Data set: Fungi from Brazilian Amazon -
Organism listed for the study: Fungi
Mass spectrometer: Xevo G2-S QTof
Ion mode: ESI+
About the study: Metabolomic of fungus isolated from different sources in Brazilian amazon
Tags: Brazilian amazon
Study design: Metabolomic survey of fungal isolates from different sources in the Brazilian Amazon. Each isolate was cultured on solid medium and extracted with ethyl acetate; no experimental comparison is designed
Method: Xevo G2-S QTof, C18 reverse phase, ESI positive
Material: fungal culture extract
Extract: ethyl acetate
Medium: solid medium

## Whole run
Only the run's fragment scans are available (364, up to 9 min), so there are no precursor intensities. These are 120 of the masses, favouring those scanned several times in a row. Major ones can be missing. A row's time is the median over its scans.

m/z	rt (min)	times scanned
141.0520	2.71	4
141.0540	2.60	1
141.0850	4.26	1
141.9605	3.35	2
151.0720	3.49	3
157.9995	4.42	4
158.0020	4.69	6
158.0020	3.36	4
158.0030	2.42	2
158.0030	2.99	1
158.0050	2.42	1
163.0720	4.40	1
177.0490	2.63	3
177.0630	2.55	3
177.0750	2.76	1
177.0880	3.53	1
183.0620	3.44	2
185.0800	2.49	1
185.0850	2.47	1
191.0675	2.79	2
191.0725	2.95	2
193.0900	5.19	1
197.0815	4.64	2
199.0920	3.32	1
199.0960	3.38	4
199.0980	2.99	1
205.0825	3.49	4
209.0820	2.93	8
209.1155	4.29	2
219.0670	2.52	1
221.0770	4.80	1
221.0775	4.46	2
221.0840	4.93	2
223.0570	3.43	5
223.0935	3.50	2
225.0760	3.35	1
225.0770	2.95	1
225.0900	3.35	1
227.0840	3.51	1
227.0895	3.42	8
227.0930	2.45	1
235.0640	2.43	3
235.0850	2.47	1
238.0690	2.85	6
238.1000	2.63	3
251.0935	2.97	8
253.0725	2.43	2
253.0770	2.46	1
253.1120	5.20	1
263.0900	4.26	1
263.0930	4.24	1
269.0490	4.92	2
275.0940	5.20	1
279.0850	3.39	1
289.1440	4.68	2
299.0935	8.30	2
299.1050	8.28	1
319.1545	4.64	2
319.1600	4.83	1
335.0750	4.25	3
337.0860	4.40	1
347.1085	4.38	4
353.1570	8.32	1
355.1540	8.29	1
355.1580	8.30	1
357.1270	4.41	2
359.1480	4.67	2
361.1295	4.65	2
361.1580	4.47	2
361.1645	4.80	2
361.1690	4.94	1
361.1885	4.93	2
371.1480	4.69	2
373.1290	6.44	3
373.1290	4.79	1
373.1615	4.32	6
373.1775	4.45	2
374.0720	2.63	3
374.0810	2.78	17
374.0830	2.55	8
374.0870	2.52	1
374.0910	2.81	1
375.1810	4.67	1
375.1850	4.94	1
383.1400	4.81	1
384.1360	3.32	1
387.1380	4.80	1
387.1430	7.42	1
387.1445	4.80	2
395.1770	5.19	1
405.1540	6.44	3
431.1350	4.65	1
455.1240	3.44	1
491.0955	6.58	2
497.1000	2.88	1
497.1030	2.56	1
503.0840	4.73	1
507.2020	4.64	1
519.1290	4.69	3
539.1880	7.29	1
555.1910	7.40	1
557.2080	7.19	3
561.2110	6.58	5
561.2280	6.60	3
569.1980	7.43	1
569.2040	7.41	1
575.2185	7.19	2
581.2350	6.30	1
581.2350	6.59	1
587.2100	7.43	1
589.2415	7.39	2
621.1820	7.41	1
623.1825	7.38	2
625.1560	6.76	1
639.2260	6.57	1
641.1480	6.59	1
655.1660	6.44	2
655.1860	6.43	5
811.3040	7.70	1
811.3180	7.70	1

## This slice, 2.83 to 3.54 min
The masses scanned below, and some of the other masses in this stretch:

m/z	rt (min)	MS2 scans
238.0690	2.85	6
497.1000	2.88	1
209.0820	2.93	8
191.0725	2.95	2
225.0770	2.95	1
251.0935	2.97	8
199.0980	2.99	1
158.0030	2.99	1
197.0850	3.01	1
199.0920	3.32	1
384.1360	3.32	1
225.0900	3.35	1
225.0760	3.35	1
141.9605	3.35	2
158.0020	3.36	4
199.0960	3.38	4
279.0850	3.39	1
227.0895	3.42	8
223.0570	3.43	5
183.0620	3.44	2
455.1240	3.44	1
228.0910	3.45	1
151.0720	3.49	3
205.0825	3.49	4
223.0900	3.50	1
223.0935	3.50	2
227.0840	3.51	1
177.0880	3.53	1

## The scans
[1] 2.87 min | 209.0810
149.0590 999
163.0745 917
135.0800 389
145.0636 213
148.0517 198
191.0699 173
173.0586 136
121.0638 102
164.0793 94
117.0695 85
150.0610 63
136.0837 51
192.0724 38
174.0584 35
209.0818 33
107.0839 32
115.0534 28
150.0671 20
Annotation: Composition C11H13O4+; not identified further.
Fragment ions: m/z 209.0818 C11H13O4+ precursor | m/z 191.0699 C11H11O3+ (loss of H2O) | m/z 173.0586 C11H9O2+ (loss of 2 H2O) | m/z 163.0745 C10H11O2+ (loss of CH2O2) | m/z 149.0590 C9H9O2+ (loss of C2H4O2) | m/z 145.0636 C10H9O+ (loss of CH2O2 + H2O) | m/z 135.0800 C9H11O+ (loss of C2H2O3) | m/z 121.0638 C8H9O+ (loss of C3H4O3) | m/z 117.0695 C9H9+ (loss of C2H4O4)

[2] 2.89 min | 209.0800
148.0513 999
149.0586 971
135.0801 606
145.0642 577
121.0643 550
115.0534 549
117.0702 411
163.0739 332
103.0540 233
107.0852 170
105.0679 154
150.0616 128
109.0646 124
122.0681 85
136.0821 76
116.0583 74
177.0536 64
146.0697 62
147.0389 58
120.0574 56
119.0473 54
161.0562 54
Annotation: C11H13O4+; most likely C11H12O4 as [M+H]+. No structure assigned.
Fragment ions: m/z 177.0536 C10H9O3+ (loss of CH4O) | m/z 163.0739 C10H11O2+ (loss of CH2O2) | m/z 149.0586 C9H9O2+ (loss of C2H4O2) | m/z 145.0642 C10H9O+ (loss of CH2O2 + H2O) | m/z 135.0801 C9H11O+ (loss of C2H2O3) | m/z 121.0643 C8H9O+ (loss of C3H4O3) | m/z 119.0473 C8H7O+ (loss of C3H6O3) | m/z 117.0702 C9H9+ (loss of C2H4O4) | m/z 115.0534 C9H7+ (loss of C2H6O4) | m/z 109.0646 C7H9O+ | m/z 107.0852 C8H11+ | m/z 103.0540 C8H7+

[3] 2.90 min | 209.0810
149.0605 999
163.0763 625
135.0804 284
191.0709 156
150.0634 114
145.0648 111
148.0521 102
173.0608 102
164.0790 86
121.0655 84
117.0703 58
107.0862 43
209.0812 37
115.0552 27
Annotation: Composition C11H13O4+; not identified further.
Fragment ions: m/z 209.0812 C11H13O4+ precursor | m/z 191.0709 C11H11O3+ (loss of H2O) | m/z 173.0608 C11H9O2+ (loss of 2 H2O) | m/z 163.0763 C10H11O2+ (loss of CH2O2) | m/z 149.0605 C9H9O2+ (loss of C2H4O2) | m/z 145.0648 C10H9O+ (loss of CH2O2 + H2O) | m/z 135.0804 C9H11O+ (loss of C2H2O3) | m/z 121.0655 C8H9O+ (loss of C3H4O3) | m/z 117.0703 C9H9+ (loss of C2H4O4) | m/z 107.0862 C8H11+

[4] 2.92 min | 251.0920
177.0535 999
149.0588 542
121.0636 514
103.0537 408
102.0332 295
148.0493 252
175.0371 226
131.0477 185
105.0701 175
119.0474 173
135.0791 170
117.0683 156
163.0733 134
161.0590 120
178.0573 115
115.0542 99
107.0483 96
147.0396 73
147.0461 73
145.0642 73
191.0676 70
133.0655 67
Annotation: C13H15O5+; most likely C13H14O5 as [M+H]+. No structure assigned.
Fragment ions: m/z 177.0535 C10H9O3+ (loss of C3H6O2) | m/z 175.0371 C10H7O3+ (loss of C3H8O2) | m/z 161.0590 C10H9O2+ (loss of C3H6O3) | m/z 149.0588 C9H9O2+ | m/z 145.0642 C10H9O+ | m/z 135.0791 C9H11O+ | m/z 133.0655 C9H9O+ | m/z 131.0477 C9H7O+ | m/z 121.0636 C8H9O+ | m/z 119.0474 C8H7O+ | m/z 117.0683 C9H9+ | m/z 115.0542 C9H7+ | m/z 107.0483 C7H7O+ | m/z 105.0701 C8H9+ | m/z 103.0537 C8H7+

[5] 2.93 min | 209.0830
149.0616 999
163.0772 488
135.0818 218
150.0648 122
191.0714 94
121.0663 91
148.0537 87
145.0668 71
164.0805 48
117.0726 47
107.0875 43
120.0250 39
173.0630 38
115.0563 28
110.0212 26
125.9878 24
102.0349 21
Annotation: C11H13O4+; most likely C11H12O4 as [M+H]+. No structure assigned.
Fragment ions: m/z 191.0714 C11H11O3+ (loss of H2O) | m/z 163.0772 C10H11O2+ (loss of CH2O2) | m/z 149.0616 C9H9O2+ (loss of C2H4O2) | m/z 135.0818 C9H11O+ (loss of C2H2O3) | m/z 121.0663 C8H9O+ (loss of C3H4O3)

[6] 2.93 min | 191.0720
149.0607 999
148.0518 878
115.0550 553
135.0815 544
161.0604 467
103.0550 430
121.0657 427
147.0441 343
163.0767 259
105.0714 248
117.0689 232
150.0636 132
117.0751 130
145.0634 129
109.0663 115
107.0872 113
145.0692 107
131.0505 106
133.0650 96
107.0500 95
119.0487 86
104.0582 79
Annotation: Elutes with scan 2, and the two masses fit one molecule, C11H12O4, as [M+H]+ there and [M+H-H2O]+ here. The ion is then C11H11O3+.
Fragment ions: m/z 163.0767 C10H11O2+ (loss of CO) | m/z 161.0604 C10H9O2+ (loss of CH2O) | m/z 149.0607 C9H9O2+ (loss of C2H2O) | m/z 147.0441 C9H7O2+ (loss of C2H4O) | m/z 145.0634 C10H9O+ (loss of CH2O2) | m/z 135.0815 C9H11O+ (loss of C2O2) | m/z 133.0650 C9H9O+ (loss of C2H2O2) | m/z 131.0505 C9H7O+ (loss of C2H4O2) | m/z 121.0657 C8H9O+ (loss of C3H2O2) | m/z 119.0487 C8H7O+ (loss of C3H4O2) | m/z 117.0689 C9H9+ (loss of C2H2O3) | m/z 115.0550 C9H7+ (loss of C2H4O3) | m/z 109.0663 C7H9O+ (loss of C4H2O2) | m/z 107.0872 C8H11+ (loss of C3O3) | m/z 107.0500 C7H7O+ (loss of C4H4O2) | m/z 105.0714 C8H9+ (loss of C3H2O3) | m/z 103.0550 C8H7+ (loss of C3H4O3)

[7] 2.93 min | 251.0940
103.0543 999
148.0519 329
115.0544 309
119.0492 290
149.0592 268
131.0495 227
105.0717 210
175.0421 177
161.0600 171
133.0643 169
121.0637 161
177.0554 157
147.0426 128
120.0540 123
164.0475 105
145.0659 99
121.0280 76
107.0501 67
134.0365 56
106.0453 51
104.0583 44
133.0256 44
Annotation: Ion formula probably C13H15O5+.
Fragment ions: m/z 177.0554 C10H9O3+ (loss of C3H6O2) | m/z 161.0600 C10H9O2+ (loss of C3H6O3) | m/z 149.0592 C9H9O2+ | m/z 147.0426 C9H7O2+ | m/z 145.0659 C10H9O+ | m/z 133.0643 C9H9O+ | m/z 131.0495 C9H7O+ | m/z 121.0637 C8H9O+ | m/z 121.0280 C7H5O2+ | m/z 119.0492 C8H7O+ | m/z 115.0544 C9H7+ | m/z 107.0501 C7H7O+ | m/z 105.0717 C8H9+ | m/z 103.0543 C8H7+

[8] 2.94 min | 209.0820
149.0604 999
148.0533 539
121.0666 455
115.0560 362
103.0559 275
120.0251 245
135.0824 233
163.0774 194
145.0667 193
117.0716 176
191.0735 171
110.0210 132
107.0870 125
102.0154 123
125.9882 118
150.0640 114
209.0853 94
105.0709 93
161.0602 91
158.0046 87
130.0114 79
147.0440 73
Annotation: Composition C11H13O4+; not identified further.
Fragment ions: m/z 161.0602 C10H9O2+ (loss of CH4O2) | m/z 149.0604 C9H9O2+ (loss of C2H4O2) | m/z 147.0440 C9H7O2+ (loss of C2H6O2) | m/z 145.0667 C10H9O+ (loss of CH2O2 + H2O) | m/z 121.0666 C8H9O+ (loss of C3H4O3) | m/z 117.0716 C9H9+ (loss of C2H4O4) | m/z 115.0560 C9H7+ (loss of C2H6O4) | m/z 107.0870 C8H11+ | m/z 105.0709 C8H9+ | m/z 103.0559 C8H7+

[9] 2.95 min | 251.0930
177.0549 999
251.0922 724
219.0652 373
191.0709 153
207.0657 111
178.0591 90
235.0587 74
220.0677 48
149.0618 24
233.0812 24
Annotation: C13H15O5+; most likely C13H14O5 as [M+H]+. No structure assigned. A better scan would help confirm this.
Fragment ions: m/z 251.0922 C13H15O5+ precursor | m/z 235.0587 C12H11O5+ (loss of CH4) | m/z 219.0652 C12H11O4+ (loss of CH4O) | m/z 207.0657 C11H11O4+ (loss of C2H4O) | m/z 191.0709 C11H11O3+ (loss of C2H4O2) | m/z 177.0549 C10H9O3+ (loss of C3H6O2)

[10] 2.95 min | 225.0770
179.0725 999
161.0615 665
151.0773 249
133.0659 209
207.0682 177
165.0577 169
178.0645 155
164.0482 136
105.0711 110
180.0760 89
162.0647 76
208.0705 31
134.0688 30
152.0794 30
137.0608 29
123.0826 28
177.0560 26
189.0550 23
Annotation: C11H13O5+; most likely C11H12O5 as [M+H]+. No structure assigned.
Fragment ions: m/z 161.0615 C10H9O2+ (loss of CH2O2 + H2O) | m/z 151.0773 C9H11O2+ (loss of C2H2O3) | m/z 133.0659 C9H9O+ (loss of C2H4O4) | m/z 105.0711 C8H9+

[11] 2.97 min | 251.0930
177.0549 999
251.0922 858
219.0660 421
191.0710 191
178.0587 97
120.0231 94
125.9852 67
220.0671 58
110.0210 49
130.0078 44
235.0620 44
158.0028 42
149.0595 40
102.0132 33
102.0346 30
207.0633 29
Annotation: C13H15O5+; most likely C13H14O5 as [M+H]+. No structure assigned. A better scan would help confirm this.
Fragment ions: m/z 251.0922 C13H15O5+ precursor | m/z 235.0620 C12H11O5+ (loss of CH4) | m/z 219.0660 C12H11O4+ (loss of CH4O) | m/z 191.0710 C11H11O3+ (loss of C2H4O2) | m/z 177.0549 C10H9O3+ (loss of C3H6O2)

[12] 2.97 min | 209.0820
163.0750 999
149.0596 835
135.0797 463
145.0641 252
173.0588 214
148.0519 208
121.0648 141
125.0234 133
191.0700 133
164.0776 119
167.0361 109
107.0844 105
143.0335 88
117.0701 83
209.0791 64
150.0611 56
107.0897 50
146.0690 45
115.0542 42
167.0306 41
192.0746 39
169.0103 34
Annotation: Composition C11H13O4+; not identified further.
Fragment ions: m/z 209.0791 C11H13O4+ precursor | m/z 191.0700 C11H11O3+ (loss of H2O) | m/z 173.0588 C11H9O2+ (loss of 2 H2O) | m/z 163.0750 C10H11O2+ (loss of CH2O2) | m/z 149.0596 C9H9O2+ (loss of C2H4O2) | m/z 145.0641 C10H9O+ (loss of CH2O2 + H2O) | m/z 143.0335 C6H7O4+ (loss of C5H6) | m/z 135.0797 C9H11O+ (loss of C2H2O3) | m/z 125.0234 C6H5O3+ (loss of C5H8O) | m/z 121.0648 C8H9O+ (loss of C3H4O3) | m/z 117.0701 C9H9+ (loss of C2H4O4) | m/z 115.0542 C9H7+ (loss of C2H6O4) | m/z 107.0844 C8H11+

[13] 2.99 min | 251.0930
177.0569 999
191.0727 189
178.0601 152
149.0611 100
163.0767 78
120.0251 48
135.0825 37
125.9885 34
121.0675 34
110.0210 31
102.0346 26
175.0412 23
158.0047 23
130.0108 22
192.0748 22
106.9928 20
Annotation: Composition C13H15O5+; not identified further. A better scan would help confirm this. Some main peaks are unassigned, so the spectrum may be mixed.

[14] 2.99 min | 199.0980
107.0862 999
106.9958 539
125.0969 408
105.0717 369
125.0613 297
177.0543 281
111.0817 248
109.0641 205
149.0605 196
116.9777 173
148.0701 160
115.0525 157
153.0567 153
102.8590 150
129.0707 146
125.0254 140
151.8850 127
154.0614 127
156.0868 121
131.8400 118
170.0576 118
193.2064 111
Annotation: Ion formula probably C10H15O4+.
Fragment ions: m/z 149.0605 C9H9O2+ | m/z 125.0969 C8H13O+ (loss of C2H2O3) | m/z 125.0613 C7H9O2+ (loss of C3H6O2) | m/z 115.0525 C9H7+ | m/z 111.0817 C7H11O+ (loss of C3H4O3) | m/z 109.0641 C7H9O+ (loss of C3H6O3) | m/z 107.0862 C8H11+ (loss of C2H4O4) | m/z 105.0717 C8H9+ (loss of C2H6O4)

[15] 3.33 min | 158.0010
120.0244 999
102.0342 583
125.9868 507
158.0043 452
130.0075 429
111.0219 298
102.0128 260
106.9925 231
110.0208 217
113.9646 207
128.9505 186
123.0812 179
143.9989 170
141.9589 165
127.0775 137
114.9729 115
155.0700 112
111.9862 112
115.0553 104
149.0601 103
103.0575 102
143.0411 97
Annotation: Probably not a sample metabolite as such: calcium adduct ion, CaC6H7ONa+. A better scan would help confirm this.

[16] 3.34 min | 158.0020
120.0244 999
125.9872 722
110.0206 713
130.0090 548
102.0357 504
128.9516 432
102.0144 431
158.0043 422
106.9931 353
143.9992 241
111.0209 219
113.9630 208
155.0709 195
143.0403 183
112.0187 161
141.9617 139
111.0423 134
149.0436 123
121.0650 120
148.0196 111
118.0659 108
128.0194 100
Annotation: Probably not a sample metabolite as such: calcium adduct ion, CaC6H7ONa+. A better scan would help confirm this.

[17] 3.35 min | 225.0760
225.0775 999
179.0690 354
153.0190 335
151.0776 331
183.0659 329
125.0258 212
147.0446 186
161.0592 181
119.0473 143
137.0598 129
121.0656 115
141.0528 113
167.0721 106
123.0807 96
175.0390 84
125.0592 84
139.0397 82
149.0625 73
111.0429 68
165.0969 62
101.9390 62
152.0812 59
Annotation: Composition C11H13O5+; not identified further.
Fragment ions: m/z 225.0775 C11H13O5+ precursor | m/z 183.0659 C9H11O4+ (loss of C2H2O) | m/z 179.0690 C10H11O3+ (loss of CH2O2) | m/z 175.0390 C10H7O3+ | m/z 167.0721 C9H11O3+ (loss of C2H2O2) | m/z 161.0592 C10H9O2+ (loss of CH2O2 + H2O) | m/z 153.0190 C7H5O4+ (loss of C4H8O) | m/z 147.0446 C9H7O2+ (loss of C2H6O3) | m/z 141.0528 C7H9O3+ (loss of C4H4O2) | m/z 139.0397 C7H7O3+ (loss of C4H6O2) | m/z 137.0598 C8H9O2+ (loss of C3H4O3) | m/z 125.0592 C7H9O2+ | m/z 123.0807 C8H11O+ | m/z 121.0656 C8H9O+ | m/z 119.0473 C8H7O+ | m/z 111.0429 C6H7O2+

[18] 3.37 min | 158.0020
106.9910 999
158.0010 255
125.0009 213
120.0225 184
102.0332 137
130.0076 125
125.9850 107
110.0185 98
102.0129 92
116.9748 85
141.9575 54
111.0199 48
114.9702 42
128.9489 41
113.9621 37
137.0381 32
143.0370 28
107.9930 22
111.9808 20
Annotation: Probably not a sample metabolite as such: calcium adduct ion, CaC6H7ONa+.

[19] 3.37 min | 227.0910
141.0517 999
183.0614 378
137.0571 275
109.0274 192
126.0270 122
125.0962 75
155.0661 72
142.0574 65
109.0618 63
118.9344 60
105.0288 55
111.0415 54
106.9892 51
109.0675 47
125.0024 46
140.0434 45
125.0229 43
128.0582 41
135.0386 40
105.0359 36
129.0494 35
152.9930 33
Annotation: Ion formula probably C11H15O5+. Some main peaks are unassigned, so the spectrum may be mixed.

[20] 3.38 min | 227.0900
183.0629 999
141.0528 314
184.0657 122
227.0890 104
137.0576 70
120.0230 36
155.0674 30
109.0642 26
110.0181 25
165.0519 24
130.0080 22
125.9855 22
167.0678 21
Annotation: C11H15O5+; most likely C11H14O5 as [M+H]+. No structure assigned. Some main peaks are unassigned, so the spectrum may be mixed.

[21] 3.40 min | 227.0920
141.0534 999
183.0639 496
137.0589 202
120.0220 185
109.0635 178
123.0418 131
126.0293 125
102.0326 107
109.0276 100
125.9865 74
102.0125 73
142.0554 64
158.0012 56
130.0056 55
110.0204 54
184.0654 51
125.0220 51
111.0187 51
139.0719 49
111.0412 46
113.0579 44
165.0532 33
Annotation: C11H15O5+; most likely C11H14O5 as [M+H]+. No structure assigned.
Fragment ions: m/z 183.0639 C9H11O4+ (loss of C2H4O) | m/z 141.0534 C7H9O3+ (loss of C4H6O2) | m/z 137.0589 C8H9O2+ (loss of C3H6O3) | m/z 125.0220 C6H5O3+ | m/z 113.0579 C6H9O2+ | m/z 109.0635 C7H9O+ | m/z 109.0276 C6H5O2+
Ranked candidates for C11H14O5 [M+H]+: Cc1c(O)c2c(oc1=O)C(C)(O)C(C)OC2: 0.32 | pyrenocine S, COc1cc(=O)oc2c1COC(C)C2(C)O: 0.12 | none of these: 0.56

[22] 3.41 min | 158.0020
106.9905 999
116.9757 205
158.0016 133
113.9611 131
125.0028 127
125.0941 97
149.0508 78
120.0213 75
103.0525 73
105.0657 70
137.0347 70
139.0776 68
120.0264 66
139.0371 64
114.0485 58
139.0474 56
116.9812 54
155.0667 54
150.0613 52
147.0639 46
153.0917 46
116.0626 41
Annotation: Probably not a sample metabolite as such: calcium adduct ion, CaC6H7ONa+. A better scan would help confirm this.

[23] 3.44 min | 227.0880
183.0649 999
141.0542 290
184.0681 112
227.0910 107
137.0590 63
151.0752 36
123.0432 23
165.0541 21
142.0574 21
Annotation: C11H15O5+; most likely C11H14O5 as [M+H]+. No structure assigned.
Fragment ions: m/z 227.0910 C11H15O5+ precursor | m/z 183.0649 C9H11O4+ (loss of C2H4O) | m/z 141.0542 C7H9O3+ (loss of C4H6O2) | m/z 137.0590 C8H9O2+ (loss of C3H6O3)
Ranked candidates for C11H14O5 [M+H]+: Cc1c(O)c2c(oc1=O)C(C)(O)C(C)OC2: 0.35 | pyrenocine S, COc1cc(=O)oc2c1COC(C)C2(C)O: 0.12 | none of these: 0.53

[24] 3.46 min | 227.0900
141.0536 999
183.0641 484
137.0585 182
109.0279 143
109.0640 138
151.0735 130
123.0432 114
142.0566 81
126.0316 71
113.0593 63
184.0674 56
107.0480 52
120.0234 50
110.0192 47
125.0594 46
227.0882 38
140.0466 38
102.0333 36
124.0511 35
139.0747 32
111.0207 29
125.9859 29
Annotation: C11H15O5+; most likely C11H14O5 as [M+H]+. No structure assigned. Class: Pyrans.
Fragment ions: m/z 183.0641 C9H11O4+ (loss of C2H4O) | m/z 151.0735 C9H11O2+ (loss of C2H4O3) | m/z 141.0536 C7H9O3+ (loss of C4H6O2) | m/z 137.0585 C8H9O2+ (loss of C3H6O3) | m/z 125.0594 C7H9O2+ | m/z 123.0432 C7H7O2+ | m/z 113.0593 C6H9O2+ | m/z 109.0640 C7H9O+ | m/z 109.0279 C6H5O2+ | m/z 107.0480 C7H7O+
Ranked candidates for C11H14O5 [M+H]+: Cc1c(O)c2c(oc1=O)C(C)(O)C(C)OC2: 0.33 | pyrenocine S, COc1cc(=O)oc2c1COC(C)C2(C)O: 0.12 | none of these: 0.55

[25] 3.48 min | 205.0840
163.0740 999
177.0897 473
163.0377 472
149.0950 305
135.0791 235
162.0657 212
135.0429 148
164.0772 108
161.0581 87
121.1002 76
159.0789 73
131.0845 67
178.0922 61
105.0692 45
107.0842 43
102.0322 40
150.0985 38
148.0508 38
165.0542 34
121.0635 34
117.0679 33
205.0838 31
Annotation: Composition C12H13O3+; not identified further.
Fragment ions: m/z 205.0838 C12H13O3+ precursor | m/z 177.0897 C11H13O2+ (loss of CO) | m/z 163.0740 C10H11O2+ (loss of C2H2O) | m/z 163.0377 C9H7O3+ (loss of C3H6) | m/z 161.0581 C10H9O2+ (loss of C2H4O) | m/z 159.0789 C11H11O+ (loss of CH2O2) | m/z 149.0950 C10H13O+ (loss of C2O2) | m/z 135.0791 C9H11O+ (loss of C3H2O2) | m/z 135.0429 C8H7O2+ (loss of C4H6O) | m/z 131.0845 C10H11+ (loss of C2H2O3) | m/z 121.1002 C9H13+ (loss of C3O3) | m/z 107.0842 C8H11+ (loss of C4H2O3) | m/z 105.0692 C8H9+
Ranked candidates for C12H14O4 [M+H-H2O]+: 7,8-dihydroxy-3,5,7-trimethyl-8H-isochromen-6-one, CC1=CC2=C(C)C(=O)C(C)(O)C(O)C2=CO1: 0.14 | none of these: 0.86

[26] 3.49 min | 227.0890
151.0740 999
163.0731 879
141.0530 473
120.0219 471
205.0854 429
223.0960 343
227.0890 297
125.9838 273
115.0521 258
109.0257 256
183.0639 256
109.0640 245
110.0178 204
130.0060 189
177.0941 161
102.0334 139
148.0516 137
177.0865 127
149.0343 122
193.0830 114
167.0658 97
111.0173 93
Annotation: Composition C11H15O5+; not identified further. A better scan would help confirm this. Some main peaks are unassigned, so the spectrum may be mixed.

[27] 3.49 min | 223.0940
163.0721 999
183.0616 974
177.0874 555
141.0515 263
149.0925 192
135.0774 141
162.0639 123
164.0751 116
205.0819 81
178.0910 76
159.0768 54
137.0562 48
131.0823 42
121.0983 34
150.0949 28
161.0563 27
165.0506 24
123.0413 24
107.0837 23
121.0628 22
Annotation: Ion formula probably C12H15O4+. This ion alone may not settle the call. Some main peaks are unassigned, so the spectrum may be mixed.

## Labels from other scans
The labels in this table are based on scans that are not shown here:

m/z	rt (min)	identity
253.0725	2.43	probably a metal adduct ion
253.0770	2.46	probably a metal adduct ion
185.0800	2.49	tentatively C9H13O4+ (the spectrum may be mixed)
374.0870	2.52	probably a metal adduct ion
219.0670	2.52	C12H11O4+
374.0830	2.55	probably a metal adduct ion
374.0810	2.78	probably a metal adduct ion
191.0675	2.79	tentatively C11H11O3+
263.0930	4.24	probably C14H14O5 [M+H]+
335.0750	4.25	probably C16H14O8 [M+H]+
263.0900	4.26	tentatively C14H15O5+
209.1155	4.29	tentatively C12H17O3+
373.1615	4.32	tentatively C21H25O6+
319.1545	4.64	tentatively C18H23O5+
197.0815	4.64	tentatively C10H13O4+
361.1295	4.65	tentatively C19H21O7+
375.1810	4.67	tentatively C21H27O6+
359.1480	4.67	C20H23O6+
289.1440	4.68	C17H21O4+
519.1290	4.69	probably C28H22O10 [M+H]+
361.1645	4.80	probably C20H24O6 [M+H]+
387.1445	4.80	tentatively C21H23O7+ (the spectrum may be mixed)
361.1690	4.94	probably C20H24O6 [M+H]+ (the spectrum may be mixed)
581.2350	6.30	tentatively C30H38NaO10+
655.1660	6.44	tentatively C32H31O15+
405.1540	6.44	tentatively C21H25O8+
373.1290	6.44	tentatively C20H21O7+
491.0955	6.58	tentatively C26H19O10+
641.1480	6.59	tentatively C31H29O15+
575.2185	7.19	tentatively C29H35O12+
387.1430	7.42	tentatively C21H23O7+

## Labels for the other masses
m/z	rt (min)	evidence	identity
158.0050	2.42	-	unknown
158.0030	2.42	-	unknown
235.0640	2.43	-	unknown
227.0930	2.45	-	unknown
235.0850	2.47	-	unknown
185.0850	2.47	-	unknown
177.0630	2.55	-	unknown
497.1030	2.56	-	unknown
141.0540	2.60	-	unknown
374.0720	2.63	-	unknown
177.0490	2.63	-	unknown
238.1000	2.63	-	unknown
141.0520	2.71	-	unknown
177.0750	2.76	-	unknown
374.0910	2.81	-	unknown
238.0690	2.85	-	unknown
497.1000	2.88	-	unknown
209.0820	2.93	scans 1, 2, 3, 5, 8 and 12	probably C11H12O4 [M+H]+
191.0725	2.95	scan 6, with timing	probably [M+H-H2O]+ of the molecule that gives 209.0820 (C11H12O4)
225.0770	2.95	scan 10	probably C11H12O5 [M+H]+
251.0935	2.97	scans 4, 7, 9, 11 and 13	probably C13H14O5 [M+H]+
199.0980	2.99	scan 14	tentatively C10H15O4+
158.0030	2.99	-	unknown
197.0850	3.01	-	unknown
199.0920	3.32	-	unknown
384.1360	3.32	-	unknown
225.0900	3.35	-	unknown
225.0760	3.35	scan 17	C11H13O5+
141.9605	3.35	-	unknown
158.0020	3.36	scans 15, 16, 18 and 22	probably a calcium adduct ion
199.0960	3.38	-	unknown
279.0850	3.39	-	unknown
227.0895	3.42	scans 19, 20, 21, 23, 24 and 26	probably C11H14O5 [M+H]+ (the spectrum may be mixed)
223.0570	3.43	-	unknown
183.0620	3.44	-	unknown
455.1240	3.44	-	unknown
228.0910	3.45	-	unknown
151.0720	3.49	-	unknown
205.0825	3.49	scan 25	C12H13O3+
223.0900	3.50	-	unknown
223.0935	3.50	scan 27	tentatively C12H15O4+ (the spectrum may be mixed)
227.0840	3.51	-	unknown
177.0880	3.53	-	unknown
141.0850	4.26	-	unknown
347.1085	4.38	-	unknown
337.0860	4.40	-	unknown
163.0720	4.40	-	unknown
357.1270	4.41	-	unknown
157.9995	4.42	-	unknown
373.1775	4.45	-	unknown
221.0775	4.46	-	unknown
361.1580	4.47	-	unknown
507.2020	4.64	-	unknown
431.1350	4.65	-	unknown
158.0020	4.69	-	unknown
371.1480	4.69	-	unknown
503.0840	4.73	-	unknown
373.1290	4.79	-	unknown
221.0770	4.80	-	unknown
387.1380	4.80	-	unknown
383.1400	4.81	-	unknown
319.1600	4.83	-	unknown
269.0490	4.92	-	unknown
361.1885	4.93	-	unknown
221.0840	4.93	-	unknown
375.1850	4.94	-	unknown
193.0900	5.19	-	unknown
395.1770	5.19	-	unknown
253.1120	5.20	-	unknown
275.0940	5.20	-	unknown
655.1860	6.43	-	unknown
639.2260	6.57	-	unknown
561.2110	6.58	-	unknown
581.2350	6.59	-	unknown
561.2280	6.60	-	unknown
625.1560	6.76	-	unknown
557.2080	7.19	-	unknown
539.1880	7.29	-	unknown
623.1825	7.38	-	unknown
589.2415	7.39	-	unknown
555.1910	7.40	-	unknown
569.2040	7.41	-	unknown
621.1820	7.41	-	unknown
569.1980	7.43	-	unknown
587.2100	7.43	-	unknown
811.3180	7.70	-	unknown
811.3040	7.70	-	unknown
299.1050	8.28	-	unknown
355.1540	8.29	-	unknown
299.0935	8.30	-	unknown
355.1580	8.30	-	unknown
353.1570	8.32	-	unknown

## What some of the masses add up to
- At 2.93 min, 2 masses probably come from one molecule, C11H12O4: 209.0820 [M+H]+ and 191.0725 [M+H-H2O]+.